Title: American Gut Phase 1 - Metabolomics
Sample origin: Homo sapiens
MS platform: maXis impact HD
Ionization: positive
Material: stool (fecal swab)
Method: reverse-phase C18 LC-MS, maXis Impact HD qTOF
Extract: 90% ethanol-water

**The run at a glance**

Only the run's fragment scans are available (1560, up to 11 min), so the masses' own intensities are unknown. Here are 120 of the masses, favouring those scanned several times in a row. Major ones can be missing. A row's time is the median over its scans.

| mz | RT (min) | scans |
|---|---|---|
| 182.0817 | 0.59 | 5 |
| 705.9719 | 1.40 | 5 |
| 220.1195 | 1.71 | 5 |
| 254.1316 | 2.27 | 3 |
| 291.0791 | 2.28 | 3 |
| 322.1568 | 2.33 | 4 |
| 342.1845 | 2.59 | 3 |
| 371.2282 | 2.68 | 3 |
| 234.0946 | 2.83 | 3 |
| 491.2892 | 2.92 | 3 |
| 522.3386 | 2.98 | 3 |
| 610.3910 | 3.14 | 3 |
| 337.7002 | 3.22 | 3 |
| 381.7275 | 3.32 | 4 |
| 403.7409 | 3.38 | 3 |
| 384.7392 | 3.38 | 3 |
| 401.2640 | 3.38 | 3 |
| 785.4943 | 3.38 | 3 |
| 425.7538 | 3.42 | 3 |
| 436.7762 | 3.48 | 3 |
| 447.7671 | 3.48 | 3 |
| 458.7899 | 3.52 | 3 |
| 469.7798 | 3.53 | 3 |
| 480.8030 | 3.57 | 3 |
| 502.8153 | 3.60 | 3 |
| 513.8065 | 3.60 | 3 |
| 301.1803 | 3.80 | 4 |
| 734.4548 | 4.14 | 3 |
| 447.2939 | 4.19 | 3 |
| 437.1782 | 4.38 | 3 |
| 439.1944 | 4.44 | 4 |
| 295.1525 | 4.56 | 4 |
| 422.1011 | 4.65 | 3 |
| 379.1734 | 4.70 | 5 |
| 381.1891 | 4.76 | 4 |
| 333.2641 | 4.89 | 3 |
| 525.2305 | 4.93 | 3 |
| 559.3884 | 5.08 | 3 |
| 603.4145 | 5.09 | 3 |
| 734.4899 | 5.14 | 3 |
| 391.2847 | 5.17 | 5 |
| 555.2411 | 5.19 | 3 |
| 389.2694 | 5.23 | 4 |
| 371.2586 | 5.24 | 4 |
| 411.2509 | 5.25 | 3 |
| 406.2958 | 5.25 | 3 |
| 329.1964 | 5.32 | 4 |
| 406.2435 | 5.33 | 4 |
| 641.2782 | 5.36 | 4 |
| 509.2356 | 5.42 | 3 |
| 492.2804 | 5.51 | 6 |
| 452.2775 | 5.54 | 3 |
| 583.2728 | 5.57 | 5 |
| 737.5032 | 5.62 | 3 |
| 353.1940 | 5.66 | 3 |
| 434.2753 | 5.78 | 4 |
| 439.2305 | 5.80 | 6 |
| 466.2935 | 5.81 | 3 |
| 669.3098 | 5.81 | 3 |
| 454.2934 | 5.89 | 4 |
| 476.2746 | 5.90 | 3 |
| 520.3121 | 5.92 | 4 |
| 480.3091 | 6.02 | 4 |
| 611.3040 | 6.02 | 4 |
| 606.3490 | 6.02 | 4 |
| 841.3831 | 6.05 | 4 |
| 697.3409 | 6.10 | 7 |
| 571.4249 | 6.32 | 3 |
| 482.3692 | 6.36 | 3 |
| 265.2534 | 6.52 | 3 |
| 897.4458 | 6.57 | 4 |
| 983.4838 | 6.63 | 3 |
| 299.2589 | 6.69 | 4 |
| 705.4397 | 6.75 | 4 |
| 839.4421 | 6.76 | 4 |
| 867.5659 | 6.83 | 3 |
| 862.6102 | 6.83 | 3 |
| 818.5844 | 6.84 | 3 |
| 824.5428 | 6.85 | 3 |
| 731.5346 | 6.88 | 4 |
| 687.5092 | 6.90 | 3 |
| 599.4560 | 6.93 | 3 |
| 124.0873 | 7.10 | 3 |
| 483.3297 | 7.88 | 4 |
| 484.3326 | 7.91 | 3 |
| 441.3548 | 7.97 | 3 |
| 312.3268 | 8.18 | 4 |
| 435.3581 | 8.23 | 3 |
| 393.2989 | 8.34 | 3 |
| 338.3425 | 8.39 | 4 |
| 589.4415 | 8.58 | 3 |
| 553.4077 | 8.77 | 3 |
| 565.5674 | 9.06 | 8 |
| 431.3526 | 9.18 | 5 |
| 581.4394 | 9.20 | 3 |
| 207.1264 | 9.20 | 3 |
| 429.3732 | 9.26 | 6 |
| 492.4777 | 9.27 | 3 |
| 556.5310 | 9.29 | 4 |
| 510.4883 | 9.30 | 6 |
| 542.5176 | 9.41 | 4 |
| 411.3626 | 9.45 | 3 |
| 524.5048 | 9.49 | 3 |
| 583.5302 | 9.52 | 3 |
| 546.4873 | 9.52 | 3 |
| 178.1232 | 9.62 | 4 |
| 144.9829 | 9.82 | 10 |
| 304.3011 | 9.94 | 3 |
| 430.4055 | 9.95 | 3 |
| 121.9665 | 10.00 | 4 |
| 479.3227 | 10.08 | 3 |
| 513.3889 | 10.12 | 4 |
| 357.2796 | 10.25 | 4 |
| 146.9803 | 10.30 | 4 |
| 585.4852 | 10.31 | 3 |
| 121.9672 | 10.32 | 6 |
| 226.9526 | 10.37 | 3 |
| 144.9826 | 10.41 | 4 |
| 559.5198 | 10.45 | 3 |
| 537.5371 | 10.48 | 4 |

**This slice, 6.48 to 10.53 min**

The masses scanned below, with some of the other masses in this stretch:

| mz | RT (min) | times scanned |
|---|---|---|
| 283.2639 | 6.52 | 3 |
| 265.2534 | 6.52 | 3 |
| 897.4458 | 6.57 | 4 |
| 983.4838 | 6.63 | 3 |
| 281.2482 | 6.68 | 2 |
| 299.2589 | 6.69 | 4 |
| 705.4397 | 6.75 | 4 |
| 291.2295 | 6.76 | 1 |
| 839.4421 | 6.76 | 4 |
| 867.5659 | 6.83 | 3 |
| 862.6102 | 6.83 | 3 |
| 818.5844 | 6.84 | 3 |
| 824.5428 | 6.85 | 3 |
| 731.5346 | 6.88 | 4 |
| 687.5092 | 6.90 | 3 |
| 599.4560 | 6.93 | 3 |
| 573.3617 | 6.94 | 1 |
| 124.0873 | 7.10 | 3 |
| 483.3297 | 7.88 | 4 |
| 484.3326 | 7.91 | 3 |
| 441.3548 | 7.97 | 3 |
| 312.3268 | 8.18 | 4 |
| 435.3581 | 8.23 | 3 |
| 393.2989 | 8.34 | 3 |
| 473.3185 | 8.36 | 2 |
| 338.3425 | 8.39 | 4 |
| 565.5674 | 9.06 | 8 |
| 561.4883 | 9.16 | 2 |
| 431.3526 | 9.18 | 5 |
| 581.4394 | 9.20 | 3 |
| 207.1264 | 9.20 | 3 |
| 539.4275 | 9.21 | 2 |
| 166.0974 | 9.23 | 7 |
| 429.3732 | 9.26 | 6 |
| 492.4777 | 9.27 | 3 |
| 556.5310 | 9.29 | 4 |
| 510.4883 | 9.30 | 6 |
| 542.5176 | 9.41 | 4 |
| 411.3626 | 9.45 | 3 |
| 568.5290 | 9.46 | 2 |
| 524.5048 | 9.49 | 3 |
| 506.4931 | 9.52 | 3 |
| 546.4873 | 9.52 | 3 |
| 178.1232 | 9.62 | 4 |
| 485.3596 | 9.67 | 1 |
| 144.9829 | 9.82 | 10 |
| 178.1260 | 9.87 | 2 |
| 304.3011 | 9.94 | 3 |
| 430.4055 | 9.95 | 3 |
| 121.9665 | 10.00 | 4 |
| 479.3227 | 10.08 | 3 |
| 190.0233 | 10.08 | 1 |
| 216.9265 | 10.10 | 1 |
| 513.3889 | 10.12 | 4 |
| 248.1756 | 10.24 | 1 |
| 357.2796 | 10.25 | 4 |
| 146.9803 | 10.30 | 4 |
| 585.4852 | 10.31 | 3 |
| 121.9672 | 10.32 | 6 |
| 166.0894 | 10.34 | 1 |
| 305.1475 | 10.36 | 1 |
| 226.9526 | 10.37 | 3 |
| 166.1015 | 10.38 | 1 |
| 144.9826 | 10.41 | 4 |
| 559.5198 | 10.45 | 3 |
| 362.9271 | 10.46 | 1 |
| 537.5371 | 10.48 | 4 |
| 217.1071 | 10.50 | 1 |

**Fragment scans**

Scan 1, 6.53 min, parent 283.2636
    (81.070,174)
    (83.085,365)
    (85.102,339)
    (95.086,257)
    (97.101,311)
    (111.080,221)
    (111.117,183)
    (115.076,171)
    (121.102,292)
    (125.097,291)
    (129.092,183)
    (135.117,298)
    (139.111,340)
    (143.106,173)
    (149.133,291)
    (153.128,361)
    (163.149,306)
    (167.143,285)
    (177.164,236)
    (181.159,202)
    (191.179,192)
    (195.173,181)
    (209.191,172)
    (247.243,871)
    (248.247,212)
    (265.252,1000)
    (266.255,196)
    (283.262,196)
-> Composition C18H35O2+; not identified further.
Peaks: 283.262 C18H35O2+ (precursor); 265.252 C18H33O+ (loss of H2O); 247.243 C18H31+ (loss of 2 H2O); 209.191 C14H25O+ (loss of C4H10O); 195.173 C13H23O+ (loss of C5H12O); 181.159 C12H21O+; 167.143 C11H19O+; 153.128 C10H17O+; 149.133 C11H17+; 143.106 C8H15O2+; 139.111 C9H15O+; 135.117 C10H15+; 129.092 C7H13O2+; 125.097 C8H13O+; 121.102 C9H13+; 115.076 C6H11O2+; 111.117 C8H15+; 111.080 C7H11O+; 97.101 C7H13+; 95.086 C7H11+; 85.102 C6H13+; 83.085 C6H11+; 81.070 C6H9+

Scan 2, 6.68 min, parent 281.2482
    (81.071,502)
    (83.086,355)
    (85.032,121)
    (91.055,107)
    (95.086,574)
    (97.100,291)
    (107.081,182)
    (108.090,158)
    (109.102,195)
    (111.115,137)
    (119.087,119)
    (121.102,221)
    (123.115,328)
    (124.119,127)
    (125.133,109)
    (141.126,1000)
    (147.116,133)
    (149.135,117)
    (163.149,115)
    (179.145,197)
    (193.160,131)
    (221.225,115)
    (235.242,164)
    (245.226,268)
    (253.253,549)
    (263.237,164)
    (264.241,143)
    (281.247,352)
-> Composition C18H33O2+; not identified further.
Peaks: 281.247 C18H33O2+ (precursor); 263.237 C18H31O+ (loss of H2O); 253.253 C17H33O+ (loss of CO); 245.226 C18H29+ (loss of 2 H2O); 235.242 C17H31+ (loss of CH2O2); 221.225 C16H29+ (loss of C2H4O2); 147.116 C11H15+; 141.126 C9H17O+; 125.133 C9H17+; 95.086 C7H11+; 91.055 C7H7+; 83.086 C6H11+; 81.071 C6H9+

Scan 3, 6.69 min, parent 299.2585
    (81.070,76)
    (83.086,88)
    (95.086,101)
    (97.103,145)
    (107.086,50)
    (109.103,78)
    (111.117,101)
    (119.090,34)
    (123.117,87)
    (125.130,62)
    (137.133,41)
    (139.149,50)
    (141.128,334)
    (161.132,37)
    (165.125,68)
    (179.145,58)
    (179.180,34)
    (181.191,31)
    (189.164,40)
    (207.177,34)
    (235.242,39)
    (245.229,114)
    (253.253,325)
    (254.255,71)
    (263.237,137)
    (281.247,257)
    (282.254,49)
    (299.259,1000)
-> Composition C18H35O3+; not identified further.
Peaks: 299.259 C18H35O3+ (precursor); 281.247 C18H33O2+ (loss of H2O); 263.237 C18H31O+ (loss of 2 H2O); 253.253 C17H33O+ (loss of CH2O2); 235.242 C17H31+ (loss of CH2O2 + H2O); 161.132 C12H17+; 141.128 C9H17O+; 139.149 C10H19+; 137.133 C10H17+; 123.117 C9H15+; 111.117 C8H15+; 107.086 C8H11+; 95.086 C7H11+; 83.086 C6H11+; 81.070 C6H9+

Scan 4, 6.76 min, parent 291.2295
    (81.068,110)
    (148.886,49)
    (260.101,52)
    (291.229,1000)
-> Composition C17H32NaO2+; not identified further. This ion alone may not settle the call.

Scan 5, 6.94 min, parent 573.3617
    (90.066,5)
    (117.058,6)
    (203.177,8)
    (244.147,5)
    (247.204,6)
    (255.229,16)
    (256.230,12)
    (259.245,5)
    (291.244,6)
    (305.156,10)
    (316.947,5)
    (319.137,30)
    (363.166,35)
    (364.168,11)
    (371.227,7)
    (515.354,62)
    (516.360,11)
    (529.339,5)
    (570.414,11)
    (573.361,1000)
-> Likely formula C28H54O10 ([M+Na]+, ion C28H54NaO10+).
Possible structures for C28H54O10 [M+Na]+ (probability): CCCCCCCCCCCCCC(=O)OCCOCCOCCOCCOCCOCCOCC(=O)O (in silico), p=22%; something else, p=78%
Peaks: 573.361 C28H54NaO10+ (precursor); 371.227 C16H35O9+; 363.166 C16H27O9+; 305.156 C12H26NaO7+

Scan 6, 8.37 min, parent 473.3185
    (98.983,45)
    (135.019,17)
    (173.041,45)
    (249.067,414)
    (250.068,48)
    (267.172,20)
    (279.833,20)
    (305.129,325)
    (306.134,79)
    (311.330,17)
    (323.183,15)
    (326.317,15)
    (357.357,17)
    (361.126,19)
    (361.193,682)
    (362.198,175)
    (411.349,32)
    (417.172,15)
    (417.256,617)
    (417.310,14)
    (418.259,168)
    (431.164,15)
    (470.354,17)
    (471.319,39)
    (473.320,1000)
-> Likely formula C29H45O3P ([M+H]+, ion C29H46O3P+). Class: Benzene and substituted derivatives.
Possible structures for C29H45O3P [M+H]+ (probability): CC(C)(C)c1ccc(OP(C)(=O)Oc2ccc(C(C)(C)C)cc2C(C)(C)C)c(C(C)(C)C)c1, p=25%; bis(2,4-ditert-butylphenyl) methyl phosphite, COP(Oc1ccc(C(C)(C)C)cc1C(C)(C)C)Oc1ccc(C(C)(C)C)cc1C(C)(C)C, p=14%; Cc1cc(C(C)(C)C)c(OP(O)Oc2ccc(C(C)(C)C)cc2C(C)(C)C)c(C(C)(C)C)c1, p=11%; something else, p=50%
Peaks: 473.320 C29H46O3P+ (precursor); 417.256 C25H38O3P+ (loss of C4H8); 361.193 C21H30O3P+; 305.129 C17H22O3P+; 249.067 C13H14O3P+

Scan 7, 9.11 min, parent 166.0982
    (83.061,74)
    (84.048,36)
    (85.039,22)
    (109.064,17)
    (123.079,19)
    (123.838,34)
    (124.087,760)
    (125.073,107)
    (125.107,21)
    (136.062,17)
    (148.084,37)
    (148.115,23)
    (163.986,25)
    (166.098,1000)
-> Likely formula C8H11N3O ([M+H]+, ion C8H12N3O+). Class: Organonitrogen compounds.
Possible structures for C8H11N3O [M+H]+ (probability): N-(4,6-dimethylpyrimidin-2-yl)acetamide, CC(=O)Nc1nc(C)cc(C)n1, p=5%; N-(2,5-dimethylpyrimidin-4-yl)acetamide, CC(=O)Nc1nc(C)ncc1C (in silico), p=5%; something else, p=90%
Peaks: 166.098 C8H12N3O+ (precursor); 124.087 C6H10N3+ (loss of C2H2O); 83.061 C4H7N2+ (loss of C4H5NO)

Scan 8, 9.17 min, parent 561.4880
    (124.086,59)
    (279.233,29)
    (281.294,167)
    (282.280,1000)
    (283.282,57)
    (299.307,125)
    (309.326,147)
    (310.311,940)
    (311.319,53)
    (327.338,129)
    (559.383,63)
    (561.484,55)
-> Ion formula probably C36H65O4+. A better scan would help confirm this. Much of the strong signal is not assigned to this ion.

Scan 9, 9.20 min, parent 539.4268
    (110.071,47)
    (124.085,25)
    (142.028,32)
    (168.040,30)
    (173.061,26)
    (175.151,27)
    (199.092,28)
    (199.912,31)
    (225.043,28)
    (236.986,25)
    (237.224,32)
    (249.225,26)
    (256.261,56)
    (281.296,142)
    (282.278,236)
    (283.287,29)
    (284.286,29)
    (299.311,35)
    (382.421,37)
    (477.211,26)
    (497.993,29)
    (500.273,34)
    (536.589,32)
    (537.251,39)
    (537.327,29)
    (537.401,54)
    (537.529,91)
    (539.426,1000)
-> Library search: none. No confident formula. By mass alone: 168.040 C6H6N3O3+, 110.071 C5H8N3+.

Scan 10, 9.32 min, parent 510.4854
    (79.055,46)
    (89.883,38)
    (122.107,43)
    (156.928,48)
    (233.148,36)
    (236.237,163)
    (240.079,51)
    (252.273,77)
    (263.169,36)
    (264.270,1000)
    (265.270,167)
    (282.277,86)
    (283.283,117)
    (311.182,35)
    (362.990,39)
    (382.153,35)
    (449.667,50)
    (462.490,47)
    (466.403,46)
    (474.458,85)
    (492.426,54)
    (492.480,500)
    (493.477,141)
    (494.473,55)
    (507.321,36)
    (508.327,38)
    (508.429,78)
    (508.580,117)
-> ceramide; Cer 18:1;O2/14:0; C32H63NO3; [M+H]+.
Peaks: 492.480 C32H62NO2+ (loss of H2O); 282.277 C18H36NO+; 264.270 C18H34N+; 236.237 C16H30N+; 79.055 C6H7+

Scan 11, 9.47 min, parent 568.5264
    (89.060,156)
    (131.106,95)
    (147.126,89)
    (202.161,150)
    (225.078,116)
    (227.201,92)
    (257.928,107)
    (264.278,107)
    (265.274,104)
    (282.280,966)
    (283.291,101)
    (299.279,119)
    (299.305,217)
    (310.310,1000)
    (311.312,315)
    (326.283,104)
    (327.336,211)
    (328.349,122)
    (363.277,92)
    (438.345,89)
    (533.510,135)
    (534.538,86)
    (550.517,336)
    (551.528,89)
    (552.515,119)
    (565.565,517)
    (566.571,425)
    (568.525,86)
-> Composition C35H70NO4+; not identified further. A better scan would help confirm this.

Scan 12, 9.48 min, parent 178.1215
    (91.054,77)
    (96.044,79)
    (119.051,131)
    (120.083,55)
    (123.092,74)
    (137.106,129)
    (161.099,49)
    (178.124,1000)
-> Ion formula probably C11H16NO+. A better scan would help confirm this.

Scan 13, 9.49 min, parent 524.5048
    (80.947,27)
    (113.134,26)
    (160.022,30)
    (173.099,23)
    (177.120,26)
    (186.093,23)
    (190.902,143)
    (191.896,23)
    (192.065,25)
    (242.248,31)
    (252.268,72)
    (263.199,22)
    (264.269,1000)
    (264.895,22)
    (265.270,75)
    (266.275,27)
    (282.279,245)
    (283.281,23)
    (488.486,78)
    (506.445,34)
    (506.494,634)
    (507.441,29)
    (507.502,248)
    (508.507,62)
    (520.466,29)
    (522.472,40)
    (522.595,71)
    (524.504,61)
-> Fragments are those of a ceramide. Mass fits Cer 18:1;O2/15:0, C33H65NO3, as [M+H]+.
Peaks: 524.504 C33H66NO3+ (precursor); 506.494 C33H64NO2+ (loss of H2O); 282.279 C18H36NO+; 264.269 C18H34N+; 252.268 C17H34N+

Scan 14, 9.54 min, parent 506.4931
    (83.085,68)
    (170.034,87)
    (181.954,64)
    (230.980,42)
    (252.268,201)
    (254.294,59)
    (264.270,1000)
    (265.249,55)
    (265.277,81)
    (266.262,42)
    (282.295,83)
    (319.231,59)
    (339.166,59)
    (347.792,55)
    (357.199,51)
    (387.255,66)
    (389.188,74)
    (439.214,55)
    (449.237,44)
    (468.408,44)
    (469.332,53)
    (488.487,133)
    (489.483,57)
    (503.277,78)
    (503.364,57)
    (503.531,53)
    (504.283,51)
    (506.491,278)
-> Appears at about the same time as scan 13, and together they fit one molecule, C33H65NO3, as [M+H]+ there and [M+H-H2O]+ here. The ion is then C33H64NO2+.

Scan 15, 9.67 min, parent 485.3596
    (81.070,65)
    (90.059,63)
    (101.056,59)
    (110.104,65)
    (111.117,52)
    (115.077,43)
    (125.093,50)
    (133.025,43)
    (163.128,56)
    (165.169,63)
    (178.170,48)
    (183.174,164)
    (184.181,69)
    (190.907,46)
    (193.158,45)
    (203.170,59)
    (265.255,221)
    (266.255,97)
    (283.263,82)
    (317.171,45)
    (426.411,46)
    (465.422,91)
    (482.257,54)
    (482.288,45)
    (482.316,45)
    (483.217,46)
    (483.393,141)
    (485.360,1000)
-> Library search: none. No confident formula. By mass alone: 111.117 C8H15+, 81.070 C6H9+.

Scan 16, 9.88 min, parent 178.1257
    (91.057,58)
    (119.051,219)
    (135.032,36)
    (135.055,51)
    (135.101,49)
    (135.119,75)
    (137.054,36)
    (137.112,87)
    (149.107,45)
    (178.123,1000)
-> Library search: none. No confident formula. Neutral losses: HNCO to 135.119.

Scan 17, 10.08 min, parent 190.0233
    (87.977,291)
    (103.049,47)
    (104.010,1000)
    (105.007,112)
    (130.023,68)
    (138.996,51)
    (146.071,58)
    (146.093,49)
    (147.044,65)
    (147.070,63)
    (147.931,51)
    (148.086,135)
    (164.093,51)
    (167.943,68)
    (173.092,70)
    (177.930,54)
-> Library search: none. No confident formula.

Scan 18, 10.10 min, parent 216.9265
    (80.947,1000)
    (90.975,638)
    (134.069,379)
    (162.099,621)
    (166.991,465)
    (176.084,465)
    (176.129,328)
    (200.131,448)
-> Reads as inorganic or metal-containing ion. A better scan would help confirm this.

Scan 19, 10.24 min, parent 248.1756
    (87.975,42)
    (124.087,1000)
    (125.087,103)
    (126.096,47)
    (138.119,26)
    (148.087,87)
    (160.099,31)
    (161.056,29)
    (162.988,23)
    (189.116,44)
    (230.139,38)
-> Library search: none. Ranked ion formulas (unconfirmed): C14H22N3O+, score 0.57. The first would be C14H21N3O as [M+H]+. If C14H22N3O+: fragments: 148.087 C8H10N3+, 124.087 C6H10N3+.

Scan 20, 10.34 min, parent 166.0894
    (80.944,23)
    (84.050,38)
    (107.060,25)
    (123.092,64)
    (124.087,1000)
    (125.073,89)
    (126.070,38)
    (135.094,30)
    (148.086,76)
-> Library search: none. No confident formula.

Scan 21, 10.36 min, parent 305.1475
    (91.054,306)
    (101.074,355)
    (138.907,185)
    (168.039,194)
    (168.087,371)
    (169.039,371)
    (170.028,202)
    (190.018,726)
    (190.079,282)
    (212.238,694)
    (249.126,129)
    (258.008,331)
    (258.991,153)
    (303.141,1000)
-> Ion formula probably C14H22N2NaO4+. A better scan would help confirm this.

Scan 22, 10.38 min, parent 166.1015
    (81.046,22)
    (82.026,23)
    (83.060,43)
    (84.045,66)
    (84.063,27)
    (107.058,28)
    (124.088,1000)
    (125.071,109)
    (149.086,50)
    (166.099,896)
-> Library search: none. No confident formula.

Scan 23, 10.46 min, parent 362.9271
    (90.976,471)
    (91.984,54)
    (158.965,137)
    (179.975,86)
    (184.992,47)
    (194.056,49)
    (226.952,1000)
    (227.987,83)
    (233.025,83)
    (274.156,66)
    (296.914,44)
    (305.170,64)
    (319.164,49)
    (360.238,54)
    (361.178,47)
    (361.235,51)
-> Reads as salt cluster ion.

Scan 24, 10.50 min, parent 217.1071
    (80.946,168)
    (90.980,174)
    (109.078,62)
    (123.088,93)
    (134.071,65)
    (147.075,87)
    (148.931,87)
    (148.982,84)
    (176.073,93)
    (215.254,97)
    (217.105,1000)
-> Reads as inorganic or metal-containing ion. A better scan would help confirm this.

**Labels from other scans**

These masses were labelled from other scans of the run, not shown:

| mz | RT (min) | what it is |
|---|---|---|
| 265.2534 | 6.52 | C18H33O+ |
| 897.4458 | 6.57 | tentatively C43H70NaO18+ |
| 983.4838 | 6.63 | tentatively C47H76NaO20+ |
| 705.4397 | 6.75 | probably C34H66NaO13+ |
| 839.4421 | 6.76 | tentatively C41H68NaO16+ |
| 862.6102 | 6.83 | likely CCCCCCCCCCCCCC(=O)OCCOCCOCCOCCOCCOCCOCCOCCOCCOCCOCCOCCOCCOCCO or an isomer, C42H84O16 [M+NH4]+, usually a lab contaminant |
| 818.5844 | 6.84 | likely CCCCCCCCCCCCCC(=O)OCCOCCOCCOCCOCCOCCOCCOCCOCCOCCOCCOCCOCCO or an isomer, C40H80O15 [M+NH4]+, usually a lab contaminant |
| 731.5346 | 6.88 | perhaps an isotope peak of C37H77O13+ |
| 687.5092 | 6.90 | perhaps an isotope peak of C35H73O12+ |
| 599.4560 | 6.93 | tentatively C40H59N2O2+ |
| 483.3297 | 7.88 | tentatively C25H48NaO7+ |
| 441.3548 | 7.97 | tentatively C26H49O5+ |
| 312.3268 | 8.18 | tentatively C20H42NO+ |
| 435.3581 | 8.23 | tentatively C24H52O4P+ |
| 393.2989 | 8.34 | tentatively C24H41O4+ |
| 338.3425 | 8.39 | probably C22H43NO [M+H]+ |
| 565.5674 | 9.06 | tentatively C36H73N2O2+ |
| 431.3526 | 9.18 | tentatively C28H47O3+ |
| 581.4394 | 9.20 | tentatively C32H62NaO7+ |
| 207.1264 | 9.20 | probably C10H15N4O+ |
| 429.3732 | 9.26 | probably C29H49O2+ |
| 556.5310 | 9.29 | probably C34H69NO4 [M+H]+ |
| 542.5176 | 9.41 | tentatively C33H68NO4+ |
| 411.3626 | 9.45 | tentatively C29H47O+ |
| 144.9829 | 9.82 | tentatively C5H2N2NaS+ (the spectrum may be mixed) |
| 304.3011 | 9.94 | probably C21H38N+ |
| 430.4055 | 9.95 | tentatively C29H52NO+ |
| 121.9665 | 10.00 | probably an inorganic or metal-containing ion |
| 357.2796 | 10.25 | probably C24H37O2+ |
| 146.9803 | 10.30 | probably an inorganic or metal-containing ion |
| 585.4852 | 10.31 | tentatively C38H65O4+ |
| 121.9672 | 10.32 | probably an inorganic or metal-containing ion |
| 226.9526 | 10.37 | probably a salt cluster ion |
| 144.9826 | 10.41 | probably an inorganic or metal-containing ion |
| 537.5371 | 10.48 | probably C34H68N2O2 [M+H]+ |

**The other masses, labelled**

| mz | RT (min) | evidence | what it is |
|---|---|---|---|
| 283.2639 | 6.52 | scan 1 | C18H35O2+ |
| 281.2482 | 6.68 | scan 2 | C18H33O2+ |
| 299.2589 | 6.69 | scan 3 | C18H35O3+ |
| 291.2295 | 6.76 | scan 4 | probably C17H32NaO2+ |
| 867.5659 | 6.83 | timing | probably [M+Na]+ of the molecule that gives 862.6102 (C42H84O16), usually a lab contaminant |
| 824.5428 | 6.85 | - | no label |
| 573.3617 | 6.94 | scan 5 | probably C28H54O10 [M+Na]+ |
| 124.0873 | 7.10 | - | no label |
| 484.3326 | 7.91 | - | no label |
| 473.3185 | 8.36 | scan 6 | probably C29H45O3P [M+H]+ |
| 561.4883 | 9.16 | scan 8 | tentatively C36H65O4+ (the spectrum may be mixed) |
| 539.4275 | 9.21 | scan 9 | no label |
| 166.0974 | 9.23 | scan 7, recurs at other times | probably C8H11N3O [M+H]+ (perhaps background, or a peak's tail) |
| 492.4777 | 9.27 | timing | probably [M+H-H2O]+ of the molecule that gives 510.4883 (Cer 18:1;O2/14:0) |
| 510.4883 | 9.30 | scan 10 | Cer 18:1;O2/14:0, C32H63NO3 [M+H]+ |
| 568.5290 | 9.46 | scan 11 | probably C35H70NO4+ |
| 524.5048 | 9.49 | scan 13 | Cer 18:1;O2/15:0, C33H65NO3 [M+H]+ |
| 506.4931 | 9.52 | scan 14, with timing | probably [M+H-H2O]+ of the molecule that gives 524.5048 (Cer 18:1;O2/15:0) |
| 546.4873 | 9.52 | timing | probably [M+Na]+ of the molecule that gives 524.5048 (Cer 18:1;O2/15:0) |
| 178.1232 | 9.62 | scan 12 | tentatively C11H16NO+ |
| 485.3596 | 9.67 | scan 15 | no label |
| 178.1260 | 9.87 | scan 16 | no label |
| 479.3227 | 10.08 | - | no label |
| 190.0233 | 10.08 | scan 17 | no label |
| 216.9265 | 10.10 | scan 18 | probably an inorganic or metal-containing ion |
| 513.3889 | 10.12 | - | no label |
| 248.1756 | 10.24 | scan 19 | no label |
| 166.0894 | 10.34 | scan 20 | no label |
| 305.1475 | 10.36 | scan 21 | tentatively C14H22N2NaO4+ |
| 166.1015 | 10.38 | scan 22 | no label |
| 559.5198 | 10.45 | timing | probably [M+Na]+ of the molecule that gives 537.5371 (C34H68N2O2) |
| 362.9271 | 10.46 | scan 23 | probably a salt cluster ion |
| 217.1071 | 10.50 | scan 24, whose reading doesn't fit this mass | no label |

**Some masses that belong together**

- At 6.83 min, 2 masses probably come from one molecule, likely CCCCCCCCCCCCCC(=O)OCCOCCOCCOCCOCCOCCOCCOCCOCCOCCOCCOCCOCCOCCO or an isomer (C42H84O16), usually a lab contaminant: 862.6102 [M+NH4]+ and 867.5659 [M+Na]+.
- At 9.30 min, 2 masses probably come from one molecule, Cer 18:1;O2/14:0 (C32H63NO3): 510.4883 [M+H]+ and 492.4777 [M+H-H2O]+.
- At 9.49 min, 3 masses probably come from one molecule, Cer 18:1;O2/15:0 (C33H65NO3): 524.5048 [M+H]+, 546.4873 [M+Na]+ and 506.4931 [M+H-H2O]+.
- At 10.48 min, 2 masses probably come from one molecule, C34H68N2O2: 537.5371 [M+H]+ and 559.5198 [M+Na]+.